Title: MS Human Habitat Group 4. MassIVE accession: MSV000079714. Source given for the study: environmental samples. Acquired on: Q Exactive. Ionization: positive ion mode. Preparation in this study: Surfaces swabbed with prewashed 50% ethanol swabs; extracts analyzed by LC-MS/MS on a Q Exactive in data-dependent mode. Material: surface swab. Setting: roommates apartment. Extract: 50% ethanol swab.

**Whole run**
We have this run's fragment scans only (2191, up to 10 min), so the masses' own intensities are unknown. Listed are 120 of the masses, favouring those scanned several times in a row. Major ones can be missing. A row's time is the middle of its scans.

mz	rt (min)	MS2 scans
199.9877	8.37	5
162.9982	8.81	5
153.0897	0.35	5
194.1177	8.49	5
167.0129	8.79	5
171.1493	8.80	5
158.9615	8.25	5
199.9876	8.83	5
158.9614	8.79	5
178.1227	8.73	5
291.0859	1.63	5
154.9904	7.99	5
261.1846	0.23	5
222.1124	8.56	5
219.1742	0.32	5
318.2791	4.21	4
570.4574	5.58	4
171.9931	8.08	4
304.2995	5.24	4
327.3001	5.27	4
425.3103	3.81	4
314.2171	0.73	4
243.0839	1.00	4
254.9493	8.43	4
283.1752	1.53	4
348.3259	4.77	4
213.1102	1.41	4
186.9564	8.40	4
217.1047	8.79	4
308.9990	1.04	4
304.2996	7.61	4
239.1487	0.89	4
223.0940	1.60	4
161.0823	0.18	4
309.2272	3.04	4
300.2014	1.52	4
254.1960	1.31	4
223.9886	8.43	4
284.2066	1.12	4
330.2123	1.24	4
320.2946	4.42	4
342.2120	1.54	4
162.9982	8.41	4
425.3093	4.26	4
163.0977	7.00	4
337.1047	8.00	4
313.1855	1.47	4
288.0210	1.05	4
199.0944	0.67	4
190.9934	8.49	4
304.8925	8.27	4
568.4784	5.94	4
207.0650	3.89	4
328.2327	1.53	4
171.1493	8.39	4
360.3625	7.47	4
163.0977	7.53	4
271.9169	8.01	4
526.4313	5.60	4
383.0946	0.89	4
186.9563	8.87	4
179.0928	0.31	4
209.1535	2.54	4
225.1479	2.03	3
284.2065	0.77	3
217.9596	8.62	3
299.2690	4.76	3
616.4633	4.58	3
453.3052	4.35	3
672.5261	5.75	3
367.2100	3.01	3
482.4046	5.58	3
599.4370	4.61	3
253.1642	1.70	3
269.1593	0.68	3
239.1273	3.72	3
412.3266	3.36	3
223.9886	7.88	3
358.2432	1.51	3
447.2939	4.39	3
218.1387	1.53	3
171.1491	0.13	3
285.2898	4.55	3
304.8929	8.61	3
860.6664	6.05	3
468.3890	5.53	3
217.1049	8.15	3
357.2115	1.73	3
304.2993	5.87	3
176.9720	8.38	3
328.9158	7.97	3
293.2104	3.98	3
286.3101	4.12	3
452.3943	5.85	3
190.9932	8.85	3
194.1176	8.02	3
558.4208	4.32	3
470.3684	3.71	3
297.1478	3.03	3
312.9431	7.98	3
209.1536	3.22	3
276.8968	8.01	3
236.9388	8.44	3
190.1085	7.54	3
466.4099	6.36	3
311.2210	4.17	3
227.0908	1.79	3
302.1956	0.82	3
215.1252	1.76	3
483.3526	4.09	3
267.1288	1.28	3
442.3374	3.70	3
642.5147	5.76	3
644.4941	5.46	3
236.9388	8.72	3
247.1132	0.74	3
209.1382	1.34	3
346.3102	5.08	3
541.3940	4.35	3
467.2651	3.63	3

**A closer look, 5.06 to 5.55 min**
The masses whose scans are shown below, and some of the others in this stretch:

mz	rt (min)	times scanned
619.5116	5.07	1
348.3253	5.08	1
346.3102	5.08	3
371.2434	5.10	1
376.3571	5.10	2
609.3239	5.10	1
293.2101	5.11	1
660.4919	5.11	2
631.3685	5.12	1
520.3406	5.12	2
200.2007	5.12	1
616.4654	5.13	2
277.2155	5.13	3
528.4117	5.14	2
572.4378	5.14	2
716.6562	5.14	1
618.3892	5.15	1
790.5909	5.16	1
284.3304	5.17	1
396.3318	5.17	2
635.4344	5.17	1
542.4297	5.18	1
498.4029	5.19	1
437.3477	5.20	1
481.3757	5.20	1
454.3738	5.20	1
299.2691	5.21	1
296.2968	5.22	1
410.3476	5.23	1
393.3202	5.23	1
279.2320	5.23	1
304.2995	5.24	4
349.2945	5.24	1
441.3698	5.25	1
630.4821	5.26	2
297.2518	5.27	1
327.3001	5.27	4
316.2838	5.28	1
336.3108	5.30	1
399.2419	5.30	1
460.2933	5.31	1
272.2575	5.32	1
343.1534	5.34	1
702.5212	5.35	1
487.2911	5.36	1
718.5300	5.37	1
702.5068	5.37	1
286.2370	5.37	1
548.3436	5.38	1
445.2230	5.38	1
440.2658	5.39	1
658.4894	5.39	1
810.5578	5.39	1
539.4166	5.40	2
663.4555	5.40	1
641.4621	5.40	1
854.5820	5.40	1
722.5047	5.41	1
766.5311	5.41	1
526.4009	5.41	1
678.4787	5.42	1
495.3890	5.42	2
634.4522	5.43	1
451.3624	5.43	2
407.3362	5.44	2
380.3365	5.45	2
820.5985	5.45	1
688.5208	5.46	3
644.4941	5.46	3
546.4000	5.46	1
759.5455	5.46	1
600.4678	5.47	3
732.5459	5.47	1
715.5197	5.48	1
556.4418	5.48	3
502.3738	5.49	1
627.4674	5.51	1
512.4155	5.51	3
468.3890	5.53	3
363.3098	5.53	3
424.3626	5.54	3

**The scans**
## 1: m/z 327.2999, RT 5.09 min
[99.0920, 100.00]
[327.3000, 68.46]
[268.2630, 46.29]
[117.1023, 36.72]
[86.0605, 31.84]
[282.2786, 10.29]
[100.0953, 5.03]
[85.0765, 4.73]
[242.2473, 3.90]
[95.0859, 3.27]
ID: Likely formula C19H38N2O2 ([M+H]+, ion C19H39N2O2+). Estimated probability 0.85.
Chance of each structure for C19H38N2O2 [M+H]+:
CCCCCCCCCCCCCC(=O)NCCCCNC=O (in silico) (0.07)
CCCCCCCCCCCCCC(=O)NCCCNC(C)=O (in silico) (0.03)
CCCCCCCCCCCCCC(=O)NCCCN(C)C=O (in silico) (0.03)
none of these (0.87)
Fragment ions:
85.0765 = C4H9N2+
86.0605 = C4H8NO+
99.0920 = C5H11N2+
117.1023 = C5H13N2O+
268.2630 = C17H34NO+ loss of C2H5NO
282.2786 = C18H36NO+ loss of CH3NO
327.3000 = C19H39N2O2+ precursor

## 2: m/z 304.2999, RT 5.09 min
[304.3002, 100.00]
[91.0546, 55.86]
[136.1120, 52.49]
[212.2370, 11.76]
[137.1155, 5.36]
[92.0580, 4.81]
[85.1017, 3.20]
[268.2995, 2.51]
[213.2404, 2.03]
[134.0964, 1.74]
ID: The ion is C21H38N+. Estimated probability 1.00. Class: Benzene and substituted derivatives.
Fragment ions:
85.1017 = C6H13+
91.0546 = C7H7+
136.1120 = C9H14N+
212.2370 = C14H30N+ loss of C7H8
304.3002 = C21H38N+ precursor

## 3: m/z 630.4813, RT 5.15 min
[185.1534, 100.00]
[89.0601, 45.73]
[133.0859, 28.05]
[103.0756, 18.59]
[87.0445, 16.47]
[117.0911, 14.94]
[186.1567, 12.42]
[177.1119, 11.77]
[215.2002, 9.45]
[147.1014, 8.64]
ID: By mass alone: 117.0911 C6H13O2+, 103.0756 C5H11O2+, 89.0601 C4H9O2+, 87.0445 C4H7O2+. Commonly read as 89.0601 (polyethylene glycol unit), though other structures fit.

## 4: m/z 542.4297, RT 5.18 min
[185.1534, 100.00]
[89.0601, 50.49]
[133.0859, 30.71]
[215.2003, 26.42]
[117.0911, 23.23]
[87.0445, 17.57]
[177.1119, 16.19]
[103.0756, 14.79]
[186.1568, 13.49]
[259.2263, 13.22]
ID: By mass alone: 117.0911 C6H13O2+, 103.0756 C5H11O2+, 89.0601 C4H9O2+, 87.0445 C4H7O2+. Commonly read as 89.0601 (polyethylene glycol unit), though other structures fit.

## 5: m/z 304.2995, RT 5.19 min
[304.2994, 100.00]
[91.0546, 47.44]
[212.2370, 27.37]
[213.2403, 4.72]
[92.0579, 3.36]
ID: Benzododecinium, CCCCCCCCCCCC[N+](C)(C)Cc1ccccc1 or a close isomer (C21H38N, [M]+). Estimated probability 0.96. Class: Benzene and substituted derivatives.
Fragment ions:
91.0546 = C7H7+
212.2370 = C14H30N+ loss of C7H8
304.2994 = C21H38N+ precursor

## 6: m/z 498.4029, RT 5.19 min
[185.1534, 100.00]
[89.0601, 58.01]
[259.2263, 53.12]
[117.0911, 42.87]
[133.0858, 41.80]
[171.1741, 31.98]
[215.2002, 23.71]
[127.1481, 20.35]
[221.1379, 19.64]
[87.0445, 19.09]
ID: Likely formula C25H52O8 ([M+NH4]+, ion C25H56NO8+). Estimated probability 0.97.
Fragment ions:
87.0445 = C4H7O2+
89.0601 = C4H9O2+
117.0911 = C6H13O2+
127.1481 = C9H19+
171.1741 = C11H23O+
185.1534 = C11H21O2+
215.2002 = C13H27O2+
221.1379 = C10H21O5+
259.2263 = C15H31O3+

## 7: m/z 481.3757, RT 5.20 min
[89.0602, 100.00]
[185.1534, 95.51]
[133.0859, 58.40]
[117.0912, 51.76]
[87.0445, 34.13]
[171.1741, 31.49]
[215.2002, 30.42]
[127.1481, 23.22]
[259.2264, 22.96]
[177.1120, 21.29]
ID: Appears at about the same time as scan 6, and the two masses fit one molecule, C25H52O8, as [M+NH4]+ there and [M+H]+ here. That would make the ion C25H53O8+.
Chance of each structure for C25H52O8 [M+H]+:
CCCCOCC(C)OCC(C)OCC(C)OCC(C)OCC(C)OCC(C)OCC(C)O (0.10)
none of these (0.90)
Fragment ions:
87.0445 = C4H7O2+
89.0602 = C4H9O2+
117.0912 = C6H13O2+
127.1481 = C9H19+
171.1741 = C11H23O+
177.1120 = C8H17O4+
185.1534 = C11H21O2+
215.2002 = C13H27O2+
259.2264 = C15H31O3+

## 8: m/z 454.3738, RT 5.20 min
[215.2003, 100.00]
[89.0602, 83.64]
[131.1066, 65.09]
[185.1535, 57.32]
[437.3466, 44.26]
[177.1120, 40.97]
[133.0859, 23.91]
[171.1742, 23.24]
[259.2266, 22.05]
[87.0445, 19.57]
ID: Likely formula C23H48O7 ([M+NH4]+, ion C23H52NO7+). Estimated probability 0.99. Class: Organooxygen compounds.
Fragment ions:
87.0445 = C4H7O2+
89.0602 = C4H9O2+
131.1066 = C7H15O2+
171.1742 = C11H23O+
177.1120 = C8H17O4+
185.1535 = C11H21O2+
215.2003 = C13H27O2+
437.3466 = C23H49O7+ loss of NH3

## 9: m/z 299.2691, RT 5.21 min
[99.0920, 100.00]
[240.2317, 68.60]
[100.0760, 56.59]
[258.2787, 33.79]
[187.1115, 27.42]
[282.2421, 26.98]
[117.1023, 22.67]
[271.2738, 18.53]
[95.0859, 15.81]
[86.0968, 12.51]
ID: Likely formula C17H34N2O2 ([M+H]+, ion C17H35N2O2+). Estimated probability 0.87.
Chance of each structure for C17H34N2O2 [M+H]+:
CCCCCCCCCCCC(=O)NCCCN(C)C=O (in silico) (0.08)
CCCCCCCCCCCC(=O)NCCCCNC=O (in silico) (0.03)
none of these (0.89)
Fragment ions:
86.0968 = C5H12N+
95.0859 = C7H11+
99.0920 = C5H11N2+
100.0760 = C5H10NO+
117.1023 = C5H13N2O+
240.2317 = C15H30NO+ loss of C2H5NO
271.2738 = C16H35N2O+ loss of CO
282.2421 = C17H32NO2+ loss of NH3

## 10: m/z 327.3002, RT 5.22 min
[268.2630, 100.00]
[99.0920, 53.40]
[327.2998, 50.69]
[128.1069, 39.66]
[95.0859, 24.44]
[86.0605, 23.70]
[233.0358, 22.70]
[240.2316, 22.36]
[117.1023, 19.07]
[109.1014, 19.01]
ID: Ion formula probably C19H39N2O2+. Estimated probability 0.76.
Fragment ions:
86.0605 = C4H8NO+
95.0859 = C7H11+
99.0920 = C5H11N2+
109.1014 = C8H13+
117.1023 = C5H13N2O+
128.1069 = C7H14NO+
240.2316 = C15H30NO+ loss of C4H9NO
268.2630 = C17H34NO+ loss of C2H5NO
327.2998 = C19H39N2O2+ precursor

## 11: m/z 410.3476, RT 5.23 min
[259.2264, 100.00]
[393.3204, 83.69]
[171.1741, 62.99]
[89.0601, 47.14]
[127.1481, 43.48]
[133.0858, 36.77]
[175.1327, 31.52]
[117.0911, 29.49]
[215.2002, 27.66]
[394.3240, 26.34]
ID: Likely formula C21H44O6 ([M+NH4]+, ion C21H48NO6+). Estimated probability 0.97. Class: Organooxygen compounds.
Fragment ions:
117.0911 = C6H13O2+
127.1481 = C9H19+
171.1741 = C11H23O+
175.1327 = C9H19O3+
215.2002 = C13H27O2+
393.3204 = C21H45O6+ loss of NH3

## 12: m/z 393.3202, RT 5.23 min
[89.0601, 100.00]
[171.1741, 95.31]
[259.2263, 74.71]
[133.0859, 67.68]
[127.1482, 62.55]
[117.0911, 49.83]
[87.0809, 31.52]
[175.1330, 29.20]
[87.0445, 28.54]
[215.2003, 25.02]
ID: Elutes with scan 11, and together they fit one molecule, C21H44O6, as [M+NH4]+ there and [M+H]+ here. So this ion is probably C21H45O6+.
Fragment ions:
87.0445 = C4H7O2+
87.0809 = C5H11O+
117.0911 = C6H13O2+
127.1482 = C9H19+
171.1741 = C11H23O+
175.1330 = C9H19O3+
215.2003 = C13H27O2+
259.2263 = C15H31O3+

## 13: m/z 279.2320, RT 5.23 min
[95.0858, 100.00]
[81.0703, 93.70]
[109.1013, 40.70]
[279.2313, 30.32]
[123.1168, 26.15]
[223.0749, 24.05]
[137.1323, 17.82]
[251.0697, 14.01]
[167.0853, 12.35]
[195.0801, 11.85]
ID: The ion is C18H31O2+. Estimated probability 1.00. Class: Fatty Acyls.
Fragment ions:
81.0703 = C6H9+
95.0858 = C7H11+
109.1013 = C8H13+
123.1168 = C9H15+
137.1323 = C10H17+
279.2313 = C18H31O2+ precursor

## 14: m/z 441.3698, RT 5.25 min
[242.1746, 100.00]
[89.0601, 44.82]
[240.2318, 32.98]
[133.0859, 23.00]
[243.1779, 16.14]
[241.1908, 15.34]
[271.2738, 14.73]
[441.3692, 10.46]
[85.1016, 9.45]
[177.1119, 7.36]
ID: Likely formula C25H48N2O4 ([M+H]+, ion C25H49N2O4+). Estimated probability 0.99. Class: Fatty Acyls.
Fragment ions:
85.1016 = C6H13+
240.2318 = C15H30NO+
241.1908 = C13H25N2O2+
242.1746 = C13H24NO3+
271.2738 = C16H35N2O+
441.3692 = C25H49N2O4+ precursor

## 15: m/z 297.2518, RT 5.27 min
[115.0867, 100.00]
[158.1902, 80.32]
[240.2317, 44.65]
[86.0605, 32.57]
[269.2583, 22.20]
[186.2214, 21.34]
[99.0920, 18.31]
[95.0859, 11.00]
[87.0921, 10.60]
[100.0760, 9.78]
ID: Neutral losses: CO to 269.2583. By mass alone: 158.1902 C10H24N+, 115.0867 C5H11N2O+, 95.0859 C7H11+, 87.0921 C4H11N2+, 86.0605 C4H8NO+. Formula candidates: C17H33N2O2+, score 0.17.

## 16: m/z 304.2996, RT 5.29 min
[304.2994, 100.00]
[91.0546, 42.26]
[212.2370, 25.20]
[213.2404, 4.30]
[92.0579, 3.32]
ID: Benzododecinium, CCCCCCCCCCCC[N+](C)(C)Cc1ccccc1 or a close isomer (C21H38N, [M]+). Estimated probability 0.96.
Fragment ions:
91.0546 = C7H7+
212.2370 = C14H30N+ loss of C7H8
304.2994 = C21H38N+ precursor

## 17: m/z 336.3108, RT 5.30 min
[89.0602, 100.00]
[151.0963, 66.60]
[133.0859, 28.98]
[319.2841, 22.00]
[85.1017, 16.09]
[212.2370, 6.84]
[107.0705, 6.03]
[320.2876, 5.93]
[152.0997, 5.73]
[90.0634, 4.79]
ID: Likely Triethylene Glycol Monododecyl Ether, CCCCCCCCCCCCOCCOCCOCCO or a close isomer (C18H38O4, [M+NH4]+). Estimated probability 0.71. Class: Organooxygen compounds.
Fragment ions:
85.1017 = C6H13+
107.0705 = C4H11O3+
151.0963 = C6H15O4+
319.2841 = C18H39O4+ loss of NH3

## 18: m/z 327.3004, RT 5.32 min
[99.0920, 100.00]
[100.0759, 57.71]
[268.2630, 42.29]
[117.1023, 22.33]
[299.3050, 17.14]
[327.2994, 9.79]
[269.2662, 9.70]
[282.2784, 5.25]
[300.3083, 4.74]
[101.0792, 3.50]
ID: Likely formula C19H38N2O2 ([M+H]+, ion C19H39N2O2+). Estimated probability 0.97.
Fragment ions:
99.0920 = C5H11N2+
100.0759 = C5H10NO+
117.1023 = C5H13N2O+
268.2630 = C17H34NO+ loss of C2H5NO
282.2784 = C18H36NO+ loss of CH3NO
299.3050 = C18H39N2O+ loss of CO
327.2994 = C19H39N2O2+ precursor

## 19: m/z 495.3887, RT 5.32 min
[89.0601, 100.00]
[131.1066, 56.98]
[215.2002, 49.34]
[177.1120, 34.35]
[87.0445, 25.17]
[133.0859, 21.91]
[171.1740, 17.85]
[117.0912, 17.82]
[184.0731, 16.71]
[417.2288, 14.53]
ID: Likely formula C26H54O8 ([M+H]+, ion C26H55O8+). Estimated probability 0.96. Class: Organooxygen compounds.
Fragment ions:
87.0445 = C4H7O2+
89.0601 = C4H9O2+
117.0912 = C6H13O2+
131.1066 = C7H15O2+
171.1740 = C11H23O+
177.1120 = C8H17O4+
215.2002 = C13H27O2+

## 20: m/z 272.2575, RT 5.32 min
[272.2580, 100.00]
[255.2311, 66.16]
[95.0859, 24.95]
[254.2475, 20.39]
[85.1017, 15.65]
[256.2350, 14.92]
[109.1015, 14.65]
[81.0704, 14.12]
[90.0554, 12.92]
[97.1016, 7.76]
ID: The ion is C16H34NO2+. Estimated probability 1.00.
Fragment ions:
81.0704 = C6H9+
85.1017 = C6H13+
90.0554 = C3H8NO2+
95.0859 = C7H11+
97.1016 = C7H13+
109.1015 = C8H13+
254.2475 = C16H32NO+ loss of H2O
255.2311 = C16H31O2+ loss of NH3
272.2580 = C16H34NO2+ precursor

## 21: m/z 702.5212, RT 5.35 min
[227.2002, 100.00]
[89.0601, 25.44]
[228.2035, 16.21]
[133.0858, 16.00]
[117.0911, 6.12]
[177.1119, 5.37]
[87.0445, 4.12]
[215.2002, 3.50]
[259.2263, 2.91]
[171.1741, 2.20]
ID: By mass alone: 117.0911 C6H13O2+, 89.0601 C4H9O2+. Commonly read as 89.0601 (polyethylene glycol unit), though other structures fit.

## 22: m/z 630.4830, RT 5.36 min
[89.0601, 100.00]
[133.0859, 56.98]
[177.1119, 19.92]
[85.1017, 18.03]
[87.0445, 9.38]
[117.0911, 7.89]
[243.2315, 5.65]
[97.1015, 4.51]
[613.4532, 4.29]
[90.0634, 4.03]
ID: By mass alone: 117.0911 C6H13O2+, 89.0601 C4H9O2+, 87.0445 C4H7O2+, 85.1017 C6H13+. Commonly read as 89.0601 (polyethylene glycol unit), though other structures fit.

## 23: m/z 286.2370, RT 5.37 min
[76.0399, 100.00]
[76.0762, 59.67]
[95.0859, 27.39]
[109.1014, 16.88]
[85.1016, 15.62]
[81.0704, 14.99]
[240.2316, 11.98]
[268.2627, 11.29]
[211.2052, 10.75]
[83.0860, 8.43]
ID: Gly-C14:0, CCCCCCCCCCCCCC(=O)NCC(=O)O or a close isomer (C16H31NO3, [M+H]+). Estimated probability 0.96. Class: Carboxylic acids and derivatives.
Fragment ions:
76.0399 = C2H6NO2+
76.0762 = C3H10NO+
81.0704 = C6H9+
83.0860 = C6H11+
85.1016 = C6H13+
95.0859 = C7H11+
109.1014 = C8H13+
211.2052 = C14H27O+ loss of C2H5NO2
240.2316 = C15H30NO+ loss of CH2O2

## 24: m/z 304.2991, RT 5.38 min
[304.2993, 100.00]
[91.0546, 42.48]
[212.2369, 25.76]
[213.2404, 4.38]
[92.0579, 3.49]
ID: Benzododecinium, CCCCCCCCCCCC[N+](C)(C)Cc1ccccc1 or a close isomer (C21H38N, [M]+). Estimated probability 0.97. Class: Benzene and substituted derivatives.
Fragment ions:
91.0546 = C7H7+
212.2369 = C14H30N+ loss of C7H8
304.2993 = C21H38N+ precursor

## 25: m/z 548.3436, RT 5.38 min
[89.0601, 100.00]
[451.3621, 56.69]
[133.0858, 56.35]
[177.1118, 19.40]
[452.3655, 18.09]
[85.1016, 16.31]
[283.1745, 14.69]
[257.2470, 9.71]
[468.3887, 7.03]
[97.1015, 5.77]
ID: [M+NH4]+ of C24H50O10S; a weak lead is CCCCCCCCCCCCOCCOCCOCCOCCOCCOCCOS(=O)(=O)O or something close to it. Estimated probability 0.69.
Fragment ions:
85.1016 = C6H13+
89.0601 = C4H9O2+
97.1015 = C7H13+
177.1118 = C8H17O4+
257.2470 = C16H33O2+
283.1745 = C12H27O7+
451.3621 = C24H51O7+ loss of H3NO3S

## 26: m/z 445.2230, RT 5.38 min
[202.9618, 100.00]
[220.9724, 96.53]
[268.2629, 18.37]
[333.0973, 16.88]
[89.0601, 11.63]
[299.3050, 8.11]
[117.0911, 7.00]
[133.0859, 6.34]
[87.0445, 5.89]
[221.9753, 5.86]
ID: The ion is C20H38NaO7S+. May be an in-source fragment. Estimated probability 0.97.
Fragment ions:
87.0445 = C4H7O2+
89.0601 = C4H9O2+
117.0911 = C6H13O2+
202.9618 = C4H4NaO6S+
220.9724 = C4H6NaO7S+
333.0973 = C12H22NaO7S+

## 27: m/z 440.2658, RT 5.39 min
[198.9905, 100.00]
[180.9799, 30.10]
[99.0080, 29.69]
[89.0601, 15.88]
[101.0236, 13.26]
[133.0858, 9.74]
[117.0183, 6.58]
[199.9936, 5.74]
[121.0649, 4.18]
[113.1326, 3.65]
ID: Likely formula C20H38O7S ([M+NH4]+, ion C20H42NO7S+). Estimated probability 0.98.
Chance of each structure for C20H38O7S [M+NH4]+:
Docusate, CCCCC(CC)COC(=O)CC(C(=O)OCC(CC)CCCC)S(=O)(=O)O (0.07)
4-(5,8-diethyldodecan-6-yloxy)-4-oxo-3-sulfobutanoic acid, CCCCC(CC)CC(OC(=O)C(CC(=O)O)S(=O)(=O)O)C(CC)CCCC (0.03)
CCCCCC(C)(C)OC(=O)CC(C(=O)OC(C)(C)CCCCC)S(=O)(=O)O (0.03)
none of these (0.87)
Fragment ions:
89.0601 = C4H9O2+
99.0080 = C4H3O3+
101.0236 = C4H5O3+
117.0183 = C4H5O4+
121.0649 = C8H9O+
180.9799 = C4H5O6S+
198.9905 = C4H7O7S+

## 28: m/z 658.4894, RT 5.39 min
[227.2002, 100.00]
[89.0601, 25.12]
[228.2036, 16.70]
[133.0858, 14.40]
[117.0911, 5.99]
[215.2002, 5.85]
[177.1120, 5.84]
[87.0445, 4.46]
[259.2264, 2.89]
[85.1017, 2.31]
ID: By mass alone: 117.0911 C6H13O2+, 89.0601 C4H9O2+. Commonly read as 89.0601 (polyethylene glycol unit), though other structures fit. Formula candidates: C36H68NO9+, score 0.39.

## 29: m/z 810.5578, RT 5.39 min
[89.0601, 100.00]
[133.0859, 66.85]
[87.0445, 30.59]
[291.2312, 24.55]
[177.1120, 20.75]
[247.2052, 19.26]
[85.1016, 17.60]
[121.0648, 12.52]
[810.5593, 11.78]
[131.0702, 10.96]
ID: [M+NH4]+ of C41H76O14; a weak lead is CCCCCCCCCc1ccc(OCCOCCOCCOCCOCCOCCOCCOCCOCCOCCOCCOCCOCCO)cc1 or something close to it. Estimated probability 0.52. Class: Phenol ethers.
Chance of each structure for C41H76O14 [M+NH4]+:
CCCCCCCCCc1ccc(OCCOCCOCCOCCOCCOCCOCCOCCOCCOCCOCCOCCOCCO)cc1 (0.23)
CCCCCCC(C)(C)c1ccc(OCCOCCOCCOCCOCCOCCOCCOCCOCCOCCOCCOCCOCCO)cc1 (0.05)
CCC(C)CCC(CC)c1ccc(OCCOCCOCCOCCOCCOCCOCCOCCOCCOCCOCCOCCOCCO)cc1 (0.05)
CCCCCC(C)(CC)c1ccc(OCCOCCOCCOCCOCCOCCOCCOCCOCCOCCOCCOCCOCCO)cc1 (0.03)
none of these (0.64)
Fragment ions:
85.1016 = C6H13+
87.0445 = C4H7O2+
89.0601 = C4H9O2+
121.0648 = C8H9O+
131.0702 = C6H11O3+
177.1120 = C8H17O4+
247.2052 = C17H27O+
291.2312 = C19H31O2+
810.5593 = C41H80NO14+ precursor

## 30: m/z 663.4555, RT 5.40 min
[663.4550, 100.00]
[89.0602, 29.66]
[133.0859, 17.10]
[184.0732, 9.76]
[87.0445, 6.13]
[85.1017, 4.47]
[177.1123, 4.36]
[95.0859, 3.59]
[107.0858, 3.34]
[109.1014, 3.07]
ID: By mass alone: 109.1014 C8H13+, 107.0858 C8H11+, 95.0859 C7H11+, 89.0602 C4H9O2+, 87.0445 C4H7O2+, 85.1017 C6H13+. Commonly read as 89.0602 (polyethylene glycol unit), though other structures fit.

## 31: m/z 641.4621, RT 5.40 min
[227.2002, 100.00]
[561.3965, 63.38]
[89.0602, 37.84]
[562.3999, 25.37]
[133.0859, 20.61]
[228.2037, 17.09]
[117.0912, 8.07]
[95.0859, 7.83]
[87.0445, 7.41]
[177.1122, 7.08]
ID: By mass alone: 117.0912 C6H13O2+, 95.0859 C7H11+, 89.0602 C4H9O2+, 87.0445 C4H7O2+. Commonly read as 89.0602 (polyethylene glycol unit), though other structures fit.

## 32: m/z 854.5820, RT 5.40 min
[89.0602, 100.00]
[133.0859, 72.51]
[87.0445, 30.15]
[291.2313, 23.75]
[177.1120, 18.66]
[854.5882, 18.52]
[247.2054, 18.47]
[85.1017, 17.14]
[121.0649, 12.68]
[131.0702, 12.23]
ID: [M+NH4]+ of C43H80O15; a weak lead is CCCCCCCCCc1ccc(OCCOCCOCCOCCOCCOCCOCCOCCOCCOCCOCCOCCOCCOCCO)cc1 or something close to it. Estimated probability 0.52.
Chance of each structure for C43H80O15 [M+NH4]+:
CCCCCCCCCc1ccc(OCCOCCOCCOCCOCCOCCOCCOCCOCCOCCOCCOCCOCCOCCO)cc1 (0.33)
CCC(C)CCC(CC)c1ccc(OCCOCCOCCOCCOCCOCCOCCOCCOCCOCCOCCOCCOCCOCCO)cc1 (0.06)
CCCCCCC(C)(C)c1ccc(OCCOCCOCCOCCOCCOCCOCCOCCOCCOCCOCCOCCOCCOCCO)cc1 (0.04)
none of these (0.57)
Fragment ions:
85.1017 = C6H13+
87.0445 = C4H7O2+
89.0602 = C4H9O2+
121.0649 = C8H9O+
131.0702 = C6H11O3+
177.1120 = C8H17O4+
247.2054 = C17H27O+
291.2313 = C19H31O2+
854.5882 = C43H84NO15+ precursor

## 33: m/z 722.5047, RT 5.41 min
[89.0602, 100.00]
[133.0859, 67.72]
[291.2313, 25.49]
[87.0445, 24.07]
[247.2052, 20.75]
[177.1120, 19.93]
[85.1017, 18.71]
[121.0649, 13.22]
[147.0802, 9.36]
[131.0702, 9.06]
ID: [M+NH4]+ of C37H68O12; a weak lead is CCCCCCCCCc1ccc(OCCOCCOCCOCCOCCOCCOCCOCCOCCOCCOCCO)cc1 or something close to it. Estimated probability 0.52.
Chance of each structure for C37H68O12 [M+NH4]+:
CCCCCCCCCc1ccc(OCCOCCOCCOCCOCCOCCOCCOCCOCCOCCOCCO)cc1 (0.34)
CCCCCCC(C)(C)c1ccc(OCCOCCOCCOCCOCCOCCOCCOCCOCCOCCOCCO)cc1 (0.09)
CCC(C)CCC(CC)c1ccc(OCCOCCOCCOCCOCCOCCOCCOCCOCCOCCOCCO)cc1 (0.04)
none of these (0.53)
Fragment ions:
85.1017 = C6H13+
87.0445 = C4H7O2+
89.0602 = C4H9O2+
121.0649 = C8H9O+
131.0702 = C6H11O3+
147.0802 = C10H11O+
177.1120 = C8H17O4+
247.2052 = C17H27O+
291.2313 = C19H31O2+

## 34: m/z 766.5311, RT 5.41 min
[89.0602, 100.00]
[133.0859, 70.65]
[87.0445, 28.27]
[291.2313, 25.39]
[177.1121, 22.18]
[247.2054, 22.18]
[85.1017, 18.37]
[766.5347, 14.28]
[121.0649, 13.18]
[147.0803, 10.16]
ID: [M+NH4]+ of C39H72O13; a weak lead is CCCCCCCCCc1ccc(OCCOCCOCCOCCOCCOCCOCCOCCOCCOCCOCCOCCO)cc1 or something close to it. Estimated probability 0.52.
Chance of each structure for C39H72O13 [M+NH4]+:
CCCCCCCCCc1ccc(OCCOCCOCCOCCOCCOCCOCCOCCOCCOCCOCCOCCO)cc1 (0.33)
CCCCCCC(C)(C)c1ccc(OCCOCCOCCOCCOCCOCCOCCOCCOCCOCCOCCOCCO)cc1 (0.04)
none of these (0.63)
Fragment ions:
85.1017 = C6H13+
87.0445 = C4H7O2+
89.0602 = C4H9O2+
121.0649 = C8H9O+
147.0803 = C10H11O+
177.1121 = C8H17O4+
247.2054 = C17H27O+
291.2313 = C19H31O2+
766.5347 = C39H76NO13+ precursor

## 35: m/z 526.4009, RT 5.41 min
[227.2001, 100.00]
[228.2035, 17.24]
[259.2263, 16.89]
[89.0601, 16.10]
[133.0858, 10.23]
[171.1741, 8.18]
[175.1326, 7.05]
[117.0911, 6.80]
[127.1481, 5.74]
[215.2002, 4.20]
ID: By mass alone: 127.1481 C9H19+, 117.0911 C6H13O2+, 89.0601 C4H9O2+. Commonly read as 89.0601 (polyethylene glycol unit), though other structures fit.

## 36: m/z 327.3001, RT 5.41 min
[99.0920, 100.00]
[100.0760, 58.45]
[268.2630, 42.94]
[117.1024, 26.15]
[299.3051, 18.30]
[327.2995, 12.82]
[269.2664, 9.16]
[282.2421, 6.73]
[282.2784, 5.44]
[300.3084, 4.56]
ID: Likely formula C19H38N2O2 ([M+H]+, ion C19H39N2O2+). Estimated probability 0.85.
Fragment ions:
99.0920 = C5H11N2+
100.0760 = C5H10NO+
117.1024 = C5H13N2O+
268.2630 = C17H34NO+ loss of C2H5NO
282.2421 = C17H32NO2+ loss of C2H7N
282.2784 = C18H36NO+ loss of CH3NO
299.3051 = C18H39N2O+ loss of CO
327.2995 = C19H39N2O2+ precursor

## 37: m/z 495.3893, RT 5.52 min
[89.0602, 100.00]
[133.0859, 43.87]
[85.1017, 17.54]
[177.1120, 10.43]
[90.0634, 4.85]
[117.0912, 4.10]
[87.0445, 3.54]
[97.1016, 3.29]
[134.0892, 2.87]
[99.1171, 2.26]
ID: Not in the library, but it fragments like Laureth-5 (CCCCCCCCCCCCOCCOCCOCCOCCOCCO) offset by +88.0524 = +C4H8O2. So [M+H]+ of C26H54O8. The scaffold is a hypothesis.
Fragment ions:
85.1017 = C6H13+
87.0445 = C4H7O2+
89.0602 = C4H9O2+
97.1016 = C7H13+
99.1171 = C7H15+
117.0912 = C6H13O2+
177.1120 = C8H17O4+

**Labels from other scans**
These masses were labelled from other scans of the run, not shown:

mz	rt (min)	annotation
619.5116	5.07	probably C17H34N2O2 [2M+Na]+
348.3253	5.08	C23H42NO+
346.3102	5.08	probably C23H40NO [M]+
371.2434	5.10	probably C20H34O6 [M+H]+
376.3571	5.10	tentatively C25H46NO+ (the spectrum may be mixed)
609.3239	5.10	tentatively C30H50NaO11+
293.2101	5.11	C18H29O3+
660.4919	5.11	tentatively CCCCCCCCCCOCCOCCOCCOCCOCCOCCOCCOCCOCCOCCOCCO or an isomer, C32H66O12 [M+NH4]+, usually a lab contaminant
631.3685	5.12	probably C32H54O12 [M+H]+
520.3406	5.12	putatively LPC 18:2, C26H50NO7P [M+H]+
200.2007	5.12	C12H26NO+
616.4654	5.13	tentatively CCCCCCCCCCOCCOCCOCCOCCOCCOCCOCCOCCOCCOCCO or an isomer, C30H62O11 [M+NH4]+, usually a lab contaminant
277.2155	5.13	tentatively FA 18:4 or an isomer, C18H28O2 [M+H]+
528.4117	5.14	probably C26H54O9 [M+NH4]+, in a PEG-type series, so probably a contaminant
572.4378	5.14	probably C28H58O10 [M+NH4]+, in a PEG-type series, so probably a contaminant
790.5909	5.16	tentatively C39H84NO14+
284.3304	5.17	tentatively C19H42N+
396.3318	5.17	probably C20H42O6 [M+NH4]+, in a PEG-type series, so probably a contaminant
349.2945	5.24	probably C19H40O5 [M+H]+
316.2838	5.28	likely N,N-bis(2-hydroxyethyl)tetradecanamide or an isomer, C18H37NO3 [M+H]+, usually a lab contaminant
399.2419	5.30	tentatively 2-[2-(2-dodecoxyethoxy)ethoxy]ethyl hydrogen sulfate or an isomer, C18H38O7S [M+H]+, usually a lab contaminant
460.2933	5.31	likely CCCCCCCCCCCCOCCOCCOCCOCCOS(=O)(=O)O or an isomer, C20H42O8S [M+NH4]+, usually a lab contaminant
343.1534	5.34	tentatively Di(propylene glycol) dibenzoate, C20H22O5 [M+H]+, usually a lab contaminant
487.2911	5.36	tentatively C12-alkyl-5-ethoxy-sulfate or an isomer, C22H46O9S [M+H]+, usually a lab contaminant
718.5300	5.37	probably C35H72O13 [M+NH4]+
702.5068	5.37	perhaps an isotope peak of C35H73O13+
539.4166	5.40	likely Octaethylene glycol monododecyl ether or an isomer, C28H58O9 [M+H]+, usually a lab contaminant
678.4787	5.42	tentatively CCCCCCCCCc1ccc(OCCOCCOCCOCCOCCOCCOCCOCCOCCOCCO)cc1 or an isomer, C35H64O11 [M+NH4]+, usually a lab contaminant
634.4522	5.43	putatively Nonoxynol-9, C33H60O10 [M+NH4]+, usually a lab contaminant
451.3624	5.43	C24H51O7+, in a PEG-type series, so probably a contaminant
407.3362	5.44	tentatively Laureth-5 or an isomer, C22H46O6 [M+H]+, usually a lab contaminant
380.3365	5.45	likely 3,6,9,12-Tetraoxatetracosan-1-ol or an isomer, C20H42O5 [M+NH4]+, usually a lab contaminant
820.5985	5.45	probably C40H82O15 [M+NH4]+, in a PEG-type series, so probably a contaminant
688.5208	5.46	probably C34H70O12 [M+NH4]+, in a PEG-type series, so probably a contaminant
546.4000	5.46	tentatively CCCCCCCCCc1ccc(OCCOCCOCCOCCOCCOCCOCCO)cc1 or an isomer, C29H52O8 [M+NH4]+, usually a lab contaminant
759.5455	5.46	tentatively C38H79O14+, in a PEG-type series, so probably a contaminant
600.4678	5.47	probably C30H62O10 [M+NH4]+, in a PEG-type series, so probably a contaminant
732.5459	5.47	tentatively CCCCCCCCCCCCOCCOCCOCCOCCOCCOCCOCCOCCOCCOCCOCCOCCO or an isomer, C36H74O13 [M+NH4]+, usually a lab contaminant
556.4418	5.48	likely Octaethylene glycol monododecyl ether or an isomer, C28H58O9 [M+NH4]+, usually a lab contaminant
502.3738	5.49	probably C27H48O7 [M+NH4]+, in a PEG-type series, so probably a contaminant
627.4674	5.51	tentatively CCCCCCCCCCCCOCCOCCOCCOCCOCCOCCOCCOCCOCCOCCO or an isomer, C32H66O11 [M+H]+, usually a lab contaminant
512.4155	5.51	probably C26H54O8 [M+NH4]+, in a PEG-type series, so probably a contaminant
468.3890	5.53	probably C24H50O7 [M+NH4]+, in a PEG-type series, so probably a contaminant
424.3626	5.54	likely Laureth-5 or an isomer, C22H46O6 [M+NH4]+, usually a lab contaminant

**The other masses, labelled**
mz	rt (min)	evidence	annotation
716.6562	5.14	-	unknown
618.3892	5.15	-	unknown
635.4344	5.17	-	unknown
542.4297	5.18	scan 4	unknown
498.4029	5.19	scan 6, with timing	probably [M+NH4]+ of the molecule that gives 481.3757 (C25H52O8)
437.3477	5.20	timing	probably [M+H]+ of the molecule that gives 454.3738 (C23H48O7)
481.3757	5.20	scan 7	probably C25H52O8 [M+H]+
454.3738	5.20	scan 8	probably C23H48O7 [M+NH4]+
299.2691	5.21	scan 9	probably C17H34N2O2 [M+H]+
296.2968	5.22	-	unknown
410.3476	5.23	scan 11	probably C21H44O6 [M+NH4]+
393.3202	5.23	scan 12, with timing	probably [M+H]+ of the molecule that gives 410.3476 (C21H44O6)
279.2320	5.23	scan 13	C18H31O2+
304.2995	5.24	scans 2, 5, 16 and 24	Benzododecinium or an isomer, C21H38N [M]+, usually a lab contaminant
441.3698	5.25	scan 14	probably C25H48N2O4 [M+H]+
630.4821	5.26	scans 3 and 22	unknown
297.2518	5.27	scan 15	unknown
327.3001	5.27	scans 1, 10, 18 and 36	probably C19H38N2O2 [M+H]+
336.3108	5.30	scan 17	likely Triethylene Glycol Monododecyl Ether or an isomer, C18H38O4 [M+NH4]+, usually a lab contaminant
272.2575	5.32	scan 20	C16H34NO2+
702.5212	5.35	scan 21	unknown
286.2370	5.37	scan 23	Gly-C14:0 or an isomer, C16H31NO3 [M+H]+
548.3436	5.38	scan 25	tentatively CCCCCCCCCCCCOCCOCCOCCOCCOCCOCCOS(=O)(=O)O or an isomer, C24H50O10S [M+NH4]+, usually a lab contaminant
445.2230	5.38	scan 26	C20H38NaO7S+
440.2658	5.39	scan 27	probably C20H38O7S [M+NH4]+
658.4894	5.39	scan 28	unknown
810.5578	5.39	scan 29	tentatively CCCCCCCCCc1ccc(OCCOCCOCCOCCOCCOCCOCCOCCOCCOCCOCCOCCOCCO)cc1 or an isomer, C41H76O14 [M+NH4]+, usually a lab contaminant
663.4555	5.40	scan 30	unknown
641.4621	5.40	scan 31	unknown
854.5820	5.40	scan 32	tentatively CCCCCCCCCc1ccc(OCCOCCOCCOCCOCCOCCOCCOCCOCCOCCOCCOCCOCCOCCO)cc1 or an isomer, C43H80O15 [M+NH4]+, usually a lab contaminant
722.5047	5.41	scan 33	tentatively CCCCCCCCCc1ccc(OCCOCCOCCOCCOCCOCCOCCOCCOCCOCCOCCO)cc1 or an isomer, C37H68O12 [M+NH4]+, usually a lab contaminant
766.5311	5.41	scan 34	tentatively CCCCCCCCCc1ccc(OCCOCCOCCOCCOCCOCCOCCOCCOCCOCCOCCOCCO)cc1 or an isomer, C39H72O13 [M+NH4]+, usually a lab contaminant
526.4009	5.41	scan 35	unknown
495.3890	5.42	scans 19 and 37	probably C26H54O8 [M+H]+, in a PEG-type series, so probably a contaminant
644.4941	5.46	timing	probably [M+NH4]+ of the molecule that gives 627.4674 (tentatively CCCCCCCCCCCCOCCOCCOCCOCCOCCOCCOCCOCCOCCOCCO or an isomer), usually a lab contaminant
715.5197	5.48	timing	probably [M+H]+ of the molecule that gives 732.5459 (C36H74O13), usually a lab contaminant
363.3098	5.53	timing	probably [M+H]+ of the molecule that gives 380.3365 (likely 3,6,9,12-Tetraoxatetracosan-1-ol or an isomer), usually a lab contaminant

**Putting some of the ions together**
- At 5.20 min, 2 masses probably come from one molecule, C25H52O8: 481.3757 [M+H]+ and 498.4029 [M+NH4]+.
- At 5.20 min, 2 masses probably come from one molecule, C23H48O7: 454.3738 [M+NH4]+ and 437.3477 [M+H]+.
- At 5.23 min, 2 masses probably come from one molecule, C21H44O6: 410.3476 [M+NH4]+ and 393.3202 [M+H]+.
- At 5.45 min, 2 masses probably come from one molecule, likely 3,6,9,12-Tetraoxatetracosan-1-ol or an isomer (C20H42O5), usually a lab contaminant: 380.3365 [M+NH4]+ and 363.3098 [M+H]+.
- At 5.47 min, 2 masses probably come from one molecule, tentatively CCCCCCCCCCCCOCCOCCOCCOCCOCCOCCOCCOCCOCCOCCOCCOCCO or an isomer (C36H74O13), usually a lab contaminant: 732.5459 [M+NH4]+ and 715.5197 [M+H]+.
- At 5.51 min, 2 masses probably come from one molecule, tentatively CCCCCCCCCCCCOCCOCCOCCOCCOCCOCCOCCOCCOCCOCCO or an isomer (C32H66O11), usually a lab contaminant: 627.4674 [M+H]+ and 644.4941 [M+NH4]+.